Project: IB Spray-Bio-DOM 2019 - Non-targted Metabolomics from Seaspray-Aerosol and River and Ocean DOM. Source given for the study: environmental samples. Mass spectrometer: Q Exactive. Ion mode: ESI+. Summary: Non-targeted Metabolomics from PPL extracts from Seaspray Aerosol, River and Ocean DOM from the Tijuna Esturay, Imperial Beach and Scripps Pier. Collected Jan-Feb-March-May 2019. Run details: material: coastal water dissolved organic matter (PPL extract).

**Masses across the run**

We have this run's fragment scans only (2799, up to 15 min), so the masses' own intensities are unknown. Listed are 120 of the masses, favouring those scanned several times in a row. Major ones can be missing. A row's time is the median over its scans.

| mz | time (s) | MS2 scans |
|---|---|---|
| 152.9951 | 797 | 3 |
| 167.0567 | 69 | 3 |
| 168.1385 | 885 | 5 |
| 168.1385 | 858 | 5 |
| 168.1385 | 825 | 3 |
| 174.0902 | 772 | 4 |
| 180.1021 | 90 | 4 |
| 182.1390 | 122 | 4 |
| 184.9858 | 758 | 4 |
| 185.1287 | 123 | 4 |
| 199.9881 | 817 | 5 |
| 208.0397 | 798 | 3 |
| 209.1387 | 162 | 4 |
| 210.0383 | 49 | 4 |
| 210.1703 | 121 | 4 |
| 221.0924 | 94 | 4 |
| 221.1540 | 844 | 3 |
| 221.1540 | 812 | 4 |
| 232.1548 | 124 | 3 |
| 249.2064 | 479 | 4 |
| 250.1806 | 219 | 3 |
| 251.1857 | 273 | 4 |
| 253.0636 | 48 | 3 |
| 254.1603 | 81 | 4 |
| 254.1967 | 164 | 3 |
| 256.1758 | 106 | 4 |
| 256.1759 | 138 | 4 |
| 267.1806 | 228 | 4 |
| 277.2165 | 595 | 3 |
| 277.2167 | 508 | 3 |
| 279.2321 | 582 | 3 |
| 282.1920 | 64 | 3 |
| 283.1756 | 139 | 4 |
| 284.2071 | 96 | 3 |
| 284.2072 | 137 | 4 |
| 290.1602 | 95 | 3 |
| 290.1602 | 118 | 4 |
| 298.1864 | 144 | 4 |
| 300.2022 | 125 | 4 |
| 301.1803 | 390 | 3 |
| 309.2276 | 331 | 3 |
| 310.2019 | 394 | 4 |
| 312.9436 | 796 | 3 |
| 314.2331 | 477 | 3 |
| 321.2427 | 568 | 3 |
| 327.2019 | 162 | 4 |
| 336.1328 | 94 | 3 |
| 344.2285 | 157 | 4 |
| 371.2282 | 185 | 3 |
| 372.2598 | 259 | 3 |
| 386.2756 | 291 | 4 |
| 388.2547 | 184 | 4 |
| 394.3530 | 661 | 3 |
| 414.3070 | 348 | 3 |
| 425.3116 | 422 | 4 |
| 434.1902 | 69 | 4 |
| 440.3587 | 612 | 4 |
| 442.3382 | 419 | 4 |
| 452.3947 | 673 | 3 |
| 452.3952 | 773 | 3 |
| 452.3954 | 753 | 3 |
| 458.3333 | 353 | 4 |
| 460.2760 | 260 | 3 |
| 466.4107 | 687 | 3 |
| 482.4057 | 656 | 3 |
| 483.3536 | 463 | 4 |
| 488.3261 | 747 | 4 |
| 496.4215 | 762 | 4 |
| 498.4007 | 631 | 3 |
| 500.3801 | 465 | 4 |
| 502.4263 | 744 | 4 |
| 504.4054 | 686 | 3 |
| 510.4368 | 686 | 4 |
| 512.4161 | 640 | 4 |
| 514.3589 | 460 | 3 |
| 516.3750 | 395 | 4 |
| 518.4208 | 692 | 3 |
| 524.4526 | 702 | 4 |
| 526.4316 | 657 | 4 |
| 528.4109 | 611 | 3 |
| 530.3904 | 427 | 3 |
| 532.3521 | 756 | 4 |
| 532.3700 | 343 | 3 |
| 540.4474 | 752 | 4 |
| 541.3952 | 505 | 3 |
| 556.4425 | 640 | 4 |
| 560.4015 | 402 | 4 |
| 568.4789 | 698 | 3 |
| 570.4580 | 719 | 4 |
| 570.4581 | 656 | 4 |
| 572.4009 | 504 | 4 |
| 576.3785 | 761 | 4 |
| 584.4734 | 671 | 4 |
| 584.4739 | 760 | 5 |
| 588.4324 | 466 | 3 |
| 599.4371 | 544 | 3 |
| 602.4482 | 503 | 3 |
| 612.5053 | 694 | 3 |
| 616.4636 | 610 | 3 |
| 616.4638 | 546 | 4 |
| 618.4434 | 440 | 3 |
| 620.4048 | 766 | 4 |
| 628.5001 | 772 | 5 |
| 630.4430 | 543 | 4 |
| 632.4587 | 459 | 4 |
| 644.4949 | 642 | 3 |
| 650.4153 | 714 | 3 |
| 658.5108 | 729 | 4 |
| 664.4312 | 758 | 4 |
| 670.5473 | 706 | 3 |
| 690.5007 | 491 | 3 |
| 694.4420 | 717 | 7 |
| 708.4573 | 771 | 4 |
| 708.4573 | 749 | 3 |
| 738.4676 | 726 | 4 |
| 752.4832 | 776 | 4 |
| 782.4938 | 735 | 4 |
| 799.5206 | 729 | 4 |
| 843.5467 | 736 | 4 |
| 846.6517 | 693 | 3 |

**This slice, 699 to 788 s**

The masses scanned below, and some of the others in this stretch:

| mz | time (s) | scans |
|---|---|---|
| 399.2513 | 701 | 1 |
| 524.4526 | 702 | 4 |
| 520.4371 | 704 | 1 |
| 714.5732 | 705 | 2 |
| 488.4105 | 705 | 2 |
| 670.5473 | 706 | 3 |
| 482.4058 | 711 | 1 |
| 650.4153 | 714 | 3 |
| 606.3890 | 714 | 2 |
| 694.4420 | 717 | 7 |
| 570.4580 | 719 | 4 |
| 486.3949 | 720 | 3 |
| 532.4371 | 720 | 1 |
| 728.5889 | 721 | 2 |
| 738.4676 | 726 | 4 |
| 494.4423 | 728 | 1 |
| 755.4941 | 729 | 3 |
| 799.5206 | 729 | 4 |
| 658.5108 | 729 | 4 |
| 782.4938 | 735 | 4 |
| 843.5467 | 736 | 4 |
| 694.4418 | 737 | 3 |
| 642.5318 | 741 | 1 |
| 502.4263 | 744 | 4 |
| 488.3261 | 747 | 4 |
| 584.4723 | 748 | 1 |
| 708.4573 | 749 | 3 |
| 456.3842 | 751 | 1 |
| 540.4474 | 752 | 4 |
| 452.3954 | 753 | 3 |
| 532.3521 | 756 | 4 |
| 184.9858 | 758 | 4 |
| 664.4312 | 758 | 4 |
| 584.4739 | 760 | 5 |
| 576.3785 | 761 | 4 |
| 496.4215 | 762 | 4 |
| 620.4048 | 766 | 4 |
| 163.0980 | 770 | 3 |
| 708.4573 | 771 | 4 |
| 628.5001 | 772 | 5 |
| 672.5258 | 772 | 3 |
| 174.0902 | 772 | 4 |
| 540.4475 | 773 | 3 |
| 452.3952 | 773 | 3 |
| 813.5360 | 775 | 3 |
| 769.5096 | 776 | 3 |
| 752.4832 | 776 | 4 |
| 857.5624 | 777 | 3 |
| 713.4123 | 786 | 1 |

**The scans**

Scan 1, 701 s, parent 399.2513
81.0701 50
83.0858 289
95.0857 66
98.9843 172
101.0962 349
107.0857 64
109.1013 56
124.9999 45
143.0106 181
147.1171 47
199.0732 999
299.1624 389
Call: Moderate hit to Tri(butoxyethyl)phosphate, CCCCOCCOP(=O)(OCCOCCCC)OCCOCCCC; C18H39O7P as [M+H]+. The formula is firmer than the structure. Belongs to Organic acids and derivatives > Organic phosphoric acids and derivatives.
Fragment ions: 83.0858 C6H11+ | 98.9843 H4O4P+ | 101.0962 C6H13O+ | 124.9999 C2H6O4P+ | 143.0106 C2H8O5P+ | 199.0732 C6H16O5P+ | 299.1624 C12H28O6P+

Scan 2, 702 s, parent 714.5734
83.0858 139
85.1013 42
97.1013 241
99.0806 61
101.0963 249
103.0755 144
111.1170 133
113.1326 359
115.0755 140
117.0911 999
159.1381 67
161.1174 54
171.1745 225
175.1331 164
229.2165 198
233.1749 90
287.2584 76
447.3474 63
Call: Likely formula C37H76O11 ([M+NH4]+, ion C37H80NO11+). Estimated probability 0.90. Class: Organooxygen compounds.
Fragment ions: 83.0858 C6H11+ | 85.1013 C6H13+ | 97.1013 C7H13+ | 99.0806 C6H11O+ | 101.0963 C6H13O+ | 103.0755 C5H11O2+ | 111.1170 C8H15+ | 113.1326 C8H17+ | 115.0755 C6H11O2+ | 117.0911 C6H13O2+ | 159.1381 C9H19O2+ | 161.1174 C8H17O3+ | 171.1745 C11H23O+ | 175.1331 C9H19O3+ | 229.2165 C14H29O2+ | 233.1749 C12H25O4+ | 287.2584 C17H35O3+

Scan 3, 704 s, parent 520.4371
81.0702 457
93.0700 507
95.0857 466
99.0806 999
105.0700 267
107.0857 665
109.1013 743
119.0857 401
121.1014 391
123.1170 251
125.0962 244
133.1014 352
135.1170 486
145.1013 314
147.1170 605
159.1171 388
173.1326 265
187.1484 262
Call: Likely formula C32H54O4 ([M+NH4]+, ion C32H58NO4+). Estimated probability 0.80.
Fragment ions: 81.0702 C6H9+ | 93.0700 C7H9+ | 95.0857 C7H11+ | 99.0806 C6H11O+ | 105.0700 C8H9+ | 107.0857 C8H11+ | 109.1013 C8H13+ | 119.0857 C9H11+ | 121.1014 C9H13+ | 123.1170 C9H15+ | 125.0962 C8H13O+ | 135.1170 C10H15+ | 145.1013 C11H13+ | 147.1170 C11H15+ | 159.1171 C12H15+ | 173.1326 C13H17+ | 187.1484 C14H19+

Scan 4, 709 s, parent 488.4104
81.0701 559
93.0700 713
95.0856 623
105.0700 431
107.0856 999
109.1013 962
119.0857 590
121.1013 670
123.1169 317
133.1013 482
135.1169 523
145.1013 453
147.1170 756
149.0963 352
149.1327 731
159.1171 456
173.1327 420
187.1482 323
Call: Composition C31H54NO3+; not identified further. Estimated probability 0.99. Class: Prenol lipids.
Fragment ions: 81.0701 C6H9+ | 93.0700 C7H9+ | 95.0856 C7H11+ | 105.0700 C8H9+ | 107.0856 C8H11+ | 109.1013 C8H13+ | 119.0857 C9H11+ | 121.1013 C9H13+ | 123.1169 C9H15+ | 135.1169 C10H15+ | 145.1013 C11H13+ | 147.1170 C11H15+ | 149.0963 C10H13O+ | 149.1327 C11H17+ | 159.1171 C12H15+ | 173.1327 C13H17+ | 187.1482 C14H19+

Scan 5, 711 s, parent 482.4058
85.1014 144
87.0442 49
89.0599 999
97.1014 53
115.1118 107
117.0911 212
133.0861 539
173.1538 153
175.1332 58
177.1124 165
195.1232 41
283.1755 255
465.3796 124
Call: Likely formula C25H52O7 ([M+NH4]+, ion C25H56NO7+). Estimated probability 0.96. Class: Organooxygen compounds.
Fragment ions: 85.1014 C6H13+ | 87.0442 C4H7O2+ | 97.1014 C7H13+ | 115.1118 C7H15O+ | 117.0911 C6H13O2+ | 173.1538 C10H21O2+ | 175.1332 C9H19O3+ | 195.1232 C8H19O5+ | 283.1755 C12H27O7+ | 465.3796 C25H53O7+

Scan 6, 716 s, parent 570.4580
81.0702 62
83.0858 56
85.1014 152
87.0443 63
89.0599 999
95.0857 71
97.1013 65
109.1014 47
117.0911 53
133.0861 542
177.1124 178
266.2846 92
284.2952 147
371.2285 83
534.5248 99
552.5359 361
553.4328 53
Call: Likely formula C29H60O9 ([M+NH4]+, ion C29H64NO9+). Estimated probability 0.98. Class: Organooxygen compounds.
Possible structures for C29H60O9 [M+NH4]+ (probability): CCCCCCCCCCCCCOCCOCCOCCOCCOCCOCCOCCOCCO, p=44% | CC(C)CCCCCCCCCCOCCOCCOCCOCCOCCOCCOCCOCCO, p=13% | not listed, p=43%
Fragment ions: 81.0702 C6H9+ | 83.0858 C6H11+ | 85.1014 C6H13+ | 87.0443 C4H7O2+ | 89.0599 C4H9O2+ | 95.0857 C7H11+ | 97.1013 C7H13+ | 109.1014 C8H13+ | 117.0911 C6H13O2+ | 177.1124 C8H17O4+ | 266.2846 C18H36N+ | 284.2952 C18H38NO+ | 371.2285 C16H35O9+ | 553.4328 C29H61O9+

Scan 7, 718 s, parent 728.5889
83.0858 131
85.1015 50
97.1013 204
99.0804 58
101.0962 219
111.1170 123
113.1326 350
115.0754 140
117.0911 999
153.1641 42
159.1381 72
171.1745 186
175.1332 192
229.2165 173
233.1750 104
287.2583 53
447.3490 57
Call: Likely formula C38H78O11 ([M+NH4]+, ion C38H82NO11+). Estimated probability 0.95. Class: Organooxygen compounds.
Possible structures for C38H78O11 [M+NH4]+ (probability): CCCCCCCCOC(C)COC(C)COC(C)COC(C)COC(C)COC(C)COC(C)COC(C)COC(C)COC(C)CO, p=15% | CCCCCCCCOCC(C)OCC(C)OCC(C)OCC(C)OCC(C)OCC(C)OCC(C)OCC(C)OCC(C)OCC(C)O (in silico), p=12% | not listed, p=73%
Fragment ions: 83.0858 C6H11+ | 85.1015 C6H13+ | 97.1013 C7H13+ | 99.0804 C6H11O+ | 101.0962 C6H13O+ | 111.1170 C8H15+ | 113.1326 C8H17+ | 115.0754 C6H11O2+ | 117.0911 C6H13O2+ | 153.1641 C11H21+ | 159.1381 C9H19O2+ | 171.1745 C11H23O+ | 175.1332 C9H19O3+ | 229.2165 C14H29O2+ | 233.1750 C12H25O4+ | 287.2583 C17H35O3+

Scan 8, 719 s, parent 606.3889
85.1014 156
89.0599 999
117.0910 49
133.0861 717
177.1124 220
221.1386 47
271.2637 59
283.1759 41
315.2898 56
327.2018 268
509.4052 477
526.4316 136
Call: Likely formula C27H56O11S ([M+NH4]+, ion C27H60NO11S+). Estimated probability 0.92. Class: Organic sulfuric acids and derivatives.
Possible structures for C27H56O11S [M+NH4]+ (probability): CCCCCCCCCCCCCOCCOCCOCCOCCOCCOCCOCCOS(=O)(=O)O, p=47% | not listed, p=53%
Fragment ions: 85.1014 C6H13+ | 89.0599 C4H9O2+ | 117.0910 C6H13O2+ | 177.1124 C8H17O4+ | 221.1386 C10H21O5+ | 271.2637 C17H35O2+ | 283.1759 C12H27O7+ | 315.2898 C19H39O3+ | 327.2018 C14H31O8+ | 509.4052 C27H57O8+

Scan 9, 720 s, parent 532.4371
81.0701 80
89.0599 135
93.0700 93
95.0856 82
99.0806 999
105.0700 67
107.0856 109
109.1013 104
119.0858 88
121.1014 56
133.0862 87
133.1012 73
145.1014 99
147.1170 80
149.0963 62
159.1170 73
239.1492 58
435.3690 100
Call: Likely formula C33H54O4 ([M+NH4]+, ion C33H58NO4+). Estimated probability 0.79.
Fragment ions: 81.0701 C6H9+ | 93.0700 C7H9+ | 95.0856 C7H11+ | 99.0806 C6H11O+ | 105.0700 C8H9+ | 107.0856 C8H11+ | 109.1013 C8H13+ | 119.0858 C9H11+ | 121.1014 C9H13+ | 145.1014 C11H13+ | 147.1170 C11H15+ | 149.0963 C10H13O+ | 159.1170 C12H15+

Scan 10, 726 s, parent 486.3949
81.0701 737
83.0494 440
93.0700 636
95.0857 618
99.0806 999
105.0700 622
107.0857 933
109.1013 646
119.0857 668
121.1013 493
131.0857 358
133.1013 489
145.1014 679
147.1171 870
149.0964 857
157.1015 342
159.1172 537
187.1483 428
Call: Composition C31H52NO3+; not identified further. Estimated probability 0.97. Class: Prenol lipids.
Fragment ions: 81.0701 C6H9+ | 83.0494 C5H7O+ | 93.0700 C7H9+ | 95.0857 C7H11+ | 99.0806 C6H11O+ | 105.0700 C8H9+ | 107.0857 C8H11+ | 109.1013 C8H13+ | 119.0857 C9H11+ | 121.1013 C9H13+ | 131.0857 C10H11+ | 145.1014 C11H13+ | 147.1171 C11H15+ | 149.0964 C10H13O+ | 157.1015 C12H13+ | 159.1172 C12H15+ | 187.1483 C14H19+

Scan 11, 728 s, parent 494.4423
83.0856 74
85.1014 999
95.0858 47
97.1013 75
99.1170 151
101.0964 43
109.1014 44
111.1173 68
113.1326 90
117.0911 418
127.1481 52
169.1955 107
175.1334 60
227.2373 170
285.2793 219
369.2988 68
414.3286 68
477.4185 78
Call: Likely formula C27H56O6 ([M+NH4]+, ion C27H60NO6+). Estimated probability 0.96. Class: Organooxygen compounds.
Possible structures for C27H56O6 [M+NH4]+ (probability): CCCCCCCCCCCCOCC(C)OCC(C)OCC(C)OCC(C)OCC(C)O (in silico), p=20% | CCCCCCCCCCCCOC(C)COC(C)COC(C)COC(C)COC(C)CO, p=7% | not listed, p=73%
Fragment ions: 83.0856 C6H11+ | 85.1014 C6H13+ | 95.0858 C7H11+ | 97.1013 C7H13+ | 99.1170 C7H15+ | 101.0964 C6H13O+ | 109.1014 C8H13+ | 111.1173 C8H15+ | 113.1326 C8H17+ | 117.0911 C6H13O2+ | 127.1481 C9H19+ | 169.1955 C12H25+ | 175.1334 C9H19O3+ | 227.2373 C15H31O+

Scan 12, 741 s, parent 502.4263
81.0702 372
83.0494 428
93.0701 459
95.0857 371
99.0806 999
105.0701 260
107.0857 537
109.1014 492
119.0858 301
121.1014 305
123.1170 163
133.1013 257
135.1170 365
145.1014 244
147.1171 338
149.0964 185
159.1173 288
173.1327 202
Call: Likely formula C32H52O3 ([M+NH4]+, ion C32H56NO3+). Estimated probability 0.98.
Fragment ions: 81.0702 C6H9+ | 83.0494 C5H7O+ | 93.0701 C7H9+ | 95.0857 C7H11+ | 99.0806 C6H11O+ | 105.0701 C8H9+ | 107.0857 C8H11+ | 109.1014 C8H13+ | 119.0858 C9H11+ | 121.1014 C9H13+ | 123.1170 C9H15+ | 135.1170 C10H15+ | 145.1014 C11H13+ | 147.1171 C11H15+ | 149.0964 C10H13O+ | 159.1173 C12H15+ | 173.1327 C13H17+

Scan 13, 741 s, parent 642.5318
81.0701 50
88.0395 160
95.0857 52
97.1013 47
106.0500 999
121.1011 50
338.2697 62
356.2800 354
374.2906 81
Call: Likely formula C37H71NO7 ([M+H]+, ion C37H72NO7+). Estimated probability 0.97. Class: Carboxylic acids and derivatives.
Possible structures for C37H71NO7 [M+H]+ (probability): CC(C)CCCCCCCCCCCC(O)CC(=O)OC(CCCCCCCCCCCC(C)C)CC(=O)NC(CO)C(=O)O (in silico), p=14% | not listed, p=86%
Fragment ions: 81.0701 C6H9+ | 88.0395 C3H6NO2+ | 95.0857 C7H11+ | 97.1013 C7H13+ | 106.0500 C3H8NO3+ | 121.1011 C9H13+ | 338.2697 C20H36NO3+ | 356.2800 C20H38NO4+ | 374.2906 C20H40NO5+

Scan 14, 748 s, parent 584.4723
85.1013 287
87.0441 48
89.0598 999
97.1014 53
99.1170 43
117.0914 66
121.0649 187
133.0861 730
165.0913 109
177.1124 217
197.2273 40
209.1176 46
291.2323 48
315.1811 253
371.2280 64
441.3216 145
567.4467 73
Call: Best ion formula, uncertain: C30H66NO9+. Estimated probability 0.72.
Fragment ions: 85.1013 C6H13+ | 87.0441 C4H7O2+ | 89.0598 C4H9O2+ | 97.1014 C7H13+ | 99.1170 C7H15+ | 117.0914 C6H13O2+ | 121.0649 C8H9O+ | 165.0913 C10H13O2+ | 177.1124 C8H17O4+ | 197.2273 C14H29+ | 209.1176 C12H17O3+ | 291.2323 C19H31O2+ | 315.1811 C16H27O6+ | 371.2280 C16H35O9+ | 567.4467 C30H63O9+

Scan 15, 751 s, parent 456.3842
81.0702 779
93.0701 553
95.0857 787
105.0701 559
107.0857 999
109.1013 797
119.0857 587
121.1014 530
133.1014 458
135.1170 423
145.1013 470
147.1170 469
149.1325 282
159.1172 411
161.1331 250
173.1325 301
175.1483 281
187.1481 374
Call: Likely formula C30H46O2 ([M+NH4]+, ion C30H50NO2+). Estimated probability 0.94.
Fragment ions: 81.0702 C6H9+ | 93.0701 C7H9+ | 95.0857 C7H11+ | 105.0701 C8H9+ | 107.0857 C8H11+ | 109.1013 C8H13+ | 119.0857 C9H11+ | 121.1014 C9H13+ | 135.1170 C10H15+ | 145.1013 C11H13+ | 147.1170 C11H15+ | 149.1325 C11H17+ | 159.1172 C12H15+ | 161.1331 C12H17+ | 173.1325 C13H17+ | 175.1483 C13H19+ | 187.1481 C14H19+

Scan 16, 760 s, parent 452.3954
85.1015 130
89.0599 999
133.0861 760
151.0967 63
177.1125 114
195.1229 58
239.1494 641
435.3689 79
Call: Likely formula C24H50O6 ([M+NH4]+, ion C24H54NO6+). Estimated probability 0.96. Class: Organooxygen compounds.
Possible structures for C24H50O6 [M+NH4]+ (probability): CCCCCCCCCCCCCCOCCOCCOCCOCCOCCO, p=55% | not listed, p=45%
Fragment ions: 85.1015 C6H13+ | 151.0967 C6H15O4+ | 195.1229 C8H19O5+ | 239.1494 C10H23O6+ | 435.3689 C24H51O6+

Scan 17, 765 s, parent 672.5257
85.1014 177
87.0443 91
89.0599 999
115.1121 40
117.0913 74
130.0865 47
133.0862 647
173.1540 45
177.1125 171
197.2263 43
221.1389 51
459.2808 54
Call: Likely formula C34H70O11 ([M+NH4]+, ion C34H74NO11+). Estimated probability 0.97. Class: Organooxygen compounds.
Possible structures for C34H70O11 [M+NH4]+ (probability): CCCCCCCCCCCCCCOCCOCCOCCOCCOCCOCCOCCOCCOCCOCCO, p=50% | not listed, p=50%
Fragment ions: 85.1014 C6H13+ | 87.0443 C4H7O2+ | 89.0599 C4H9O2+ | 115.1121 C7H15O+ | 117.0913 C6H13O2+ | 173.1540 C10H21O2+ | 177.1125 C8H17O4+ | 197.2263 C14H29+ | 221.1389 C10H21O5+ | 459.2808 C20H43O11+

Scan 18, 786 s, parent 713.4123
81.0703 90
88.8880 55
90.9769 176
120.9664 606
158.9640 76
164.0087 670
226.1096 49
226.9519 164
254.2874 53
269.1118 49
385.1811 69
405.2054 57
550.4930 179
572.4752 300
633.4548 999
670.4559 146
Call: Best ion formula, uncertain: C32H66NaO13S+. This ion alone may not settle the call. Estimated probability 0.74.
Fragment ions: 81.0703 C6H9+ | 633.4548 C32H66NaO10+

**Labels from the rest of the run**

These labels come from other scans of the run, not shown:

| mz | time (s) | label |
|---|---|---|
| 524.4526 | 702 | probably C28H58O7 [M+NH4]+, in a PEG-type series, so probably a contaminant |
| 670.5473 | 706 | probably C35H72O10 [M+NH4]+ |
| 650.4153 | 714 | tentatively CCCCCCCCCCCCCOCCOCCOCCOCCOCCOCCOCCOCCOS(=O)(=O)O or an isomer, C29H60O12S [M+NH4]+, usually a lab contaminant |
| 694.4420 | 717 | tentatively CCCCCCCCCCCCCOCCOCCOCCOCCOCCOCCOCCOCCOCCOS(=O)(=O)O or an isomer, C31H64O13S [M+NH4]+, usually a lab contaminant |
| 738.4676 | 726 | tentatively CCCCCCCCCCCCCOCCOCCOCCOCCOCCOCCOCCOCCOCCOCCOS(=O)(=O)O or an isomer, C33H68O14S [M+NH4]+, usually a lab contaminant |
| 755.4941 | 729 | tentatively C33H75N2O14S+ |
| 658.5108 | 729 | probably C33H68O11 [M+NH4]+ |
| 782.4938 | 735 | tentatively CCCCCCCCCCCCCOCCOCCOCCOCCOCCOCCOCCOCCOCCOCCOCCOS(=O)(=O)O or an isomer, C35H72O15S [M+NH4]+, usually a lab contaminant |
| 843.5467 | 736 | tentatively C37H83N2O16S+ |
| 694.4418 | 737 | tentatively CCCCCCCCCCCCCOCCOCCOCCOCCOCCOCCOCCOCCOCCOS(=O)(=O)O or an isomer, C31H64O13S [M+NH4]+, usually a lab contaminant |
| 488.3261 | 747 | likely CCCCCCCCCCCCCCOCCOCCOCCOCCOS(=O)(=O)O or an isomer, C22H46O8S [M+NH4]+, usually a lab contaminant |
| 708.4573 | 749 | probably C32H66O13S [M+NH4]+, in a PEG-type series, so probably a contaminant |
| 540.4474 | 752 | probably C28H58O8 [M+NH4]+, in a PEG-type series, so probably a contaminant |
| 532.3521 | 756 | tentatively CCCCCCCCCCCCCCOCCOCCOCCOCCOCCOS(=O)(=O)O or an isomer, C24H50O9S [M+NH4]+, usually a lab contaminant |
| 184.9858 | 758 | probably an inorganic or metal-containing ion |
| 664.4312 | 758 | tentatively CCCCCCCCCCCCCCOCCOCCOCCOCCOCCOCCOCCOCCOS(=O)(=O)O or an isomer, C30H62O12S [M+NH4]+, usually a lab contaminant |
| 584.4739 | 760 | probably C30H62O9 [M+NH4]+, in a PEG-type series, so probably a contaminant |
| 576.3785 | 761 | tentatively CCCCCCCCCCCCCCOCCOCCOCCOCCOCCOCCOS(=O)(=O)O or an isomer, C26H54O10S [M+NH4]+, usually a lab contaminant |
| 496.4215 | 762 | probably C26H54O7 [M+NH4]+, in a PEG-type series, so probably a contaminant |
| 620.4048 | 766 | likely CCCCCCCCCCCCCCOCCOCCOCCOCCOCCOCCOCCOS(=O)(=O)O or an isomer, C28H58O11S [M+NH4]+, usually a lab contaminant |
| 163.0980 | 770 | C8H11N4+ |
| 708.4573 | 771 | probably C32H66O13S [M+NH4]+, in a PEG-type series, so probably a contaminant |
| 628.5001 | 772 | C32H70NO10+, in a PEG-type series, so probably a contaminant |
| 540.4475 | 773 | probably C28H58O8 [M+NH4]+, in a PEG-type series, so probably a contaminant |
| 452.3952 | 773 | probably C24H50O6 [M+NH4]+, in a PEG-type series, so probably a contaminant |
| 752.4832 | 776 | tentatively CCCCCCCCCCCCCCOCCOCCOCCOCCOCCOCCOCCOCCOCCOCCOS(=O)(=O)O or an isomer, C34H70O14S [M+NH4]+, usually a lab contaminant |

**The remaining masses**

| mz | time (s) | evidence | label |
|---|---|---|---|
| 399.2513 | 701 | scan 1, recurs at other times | tentatively Tri(butoxyethyl)phosphate or an isomer, C18H39O7P [M+H]+, usually a lab contaminant (perhaps background, or a peak's tail) |
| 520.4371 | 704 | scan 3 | probably C32H54O4 [M+NH4]+ |
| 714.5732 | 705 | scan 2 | probably C37H76O11 [M+NH4]+ |
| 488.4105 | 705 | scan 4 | C31H54NO3+ |
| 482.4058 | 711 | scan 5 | probably C25H52O7 [M+NH4]+, in a PEG-type series, so probably a contaminant |
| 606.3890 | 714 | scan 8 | probably C27H56O11S [M+NH4]+, in a PEG-type series, so probably a contaminant |
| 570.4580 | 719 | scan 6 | probably C29H60O9 [M+NH4]+, in a PEG-type series, so probably a contaminant |
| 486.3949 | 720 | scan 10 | C31H52NO3+ |
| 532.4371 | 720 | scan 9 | probably C33H54O4 [M+NH4]+ |
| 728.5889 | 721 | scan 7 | probably C38H78O11 [M+NH4]+ |
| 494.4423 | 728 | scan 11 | probably C27H56O6 [M+NH4]+ |
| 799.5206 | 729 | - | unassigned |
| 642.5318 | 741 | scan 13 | probably C37H71NO7 [M+H]+ |
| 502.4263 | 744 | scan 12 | probably C32H52O3 [M+NH4]+ |
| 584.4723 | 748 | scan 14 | tentatively C30H66NO9+, in a PEG-type series, so probably a contaminant |
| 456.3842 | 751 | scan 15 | probably C30H46O2 [M+NH4]+ |
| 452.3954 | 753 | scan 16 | probably C24H50O6 [M+NH4]+, in a PEG-type series, so probably a contaminant |
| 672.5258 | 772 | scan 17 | probably C34H70O11 [M+NH4]+, in a PEG-type series, so probably a contaminant |
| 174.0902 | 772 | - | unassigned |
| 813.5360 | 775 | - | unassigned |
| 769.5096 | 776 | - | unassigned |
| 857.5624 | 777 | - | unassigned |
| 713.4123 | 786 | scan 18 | tentatively C32H66NaO13S+ |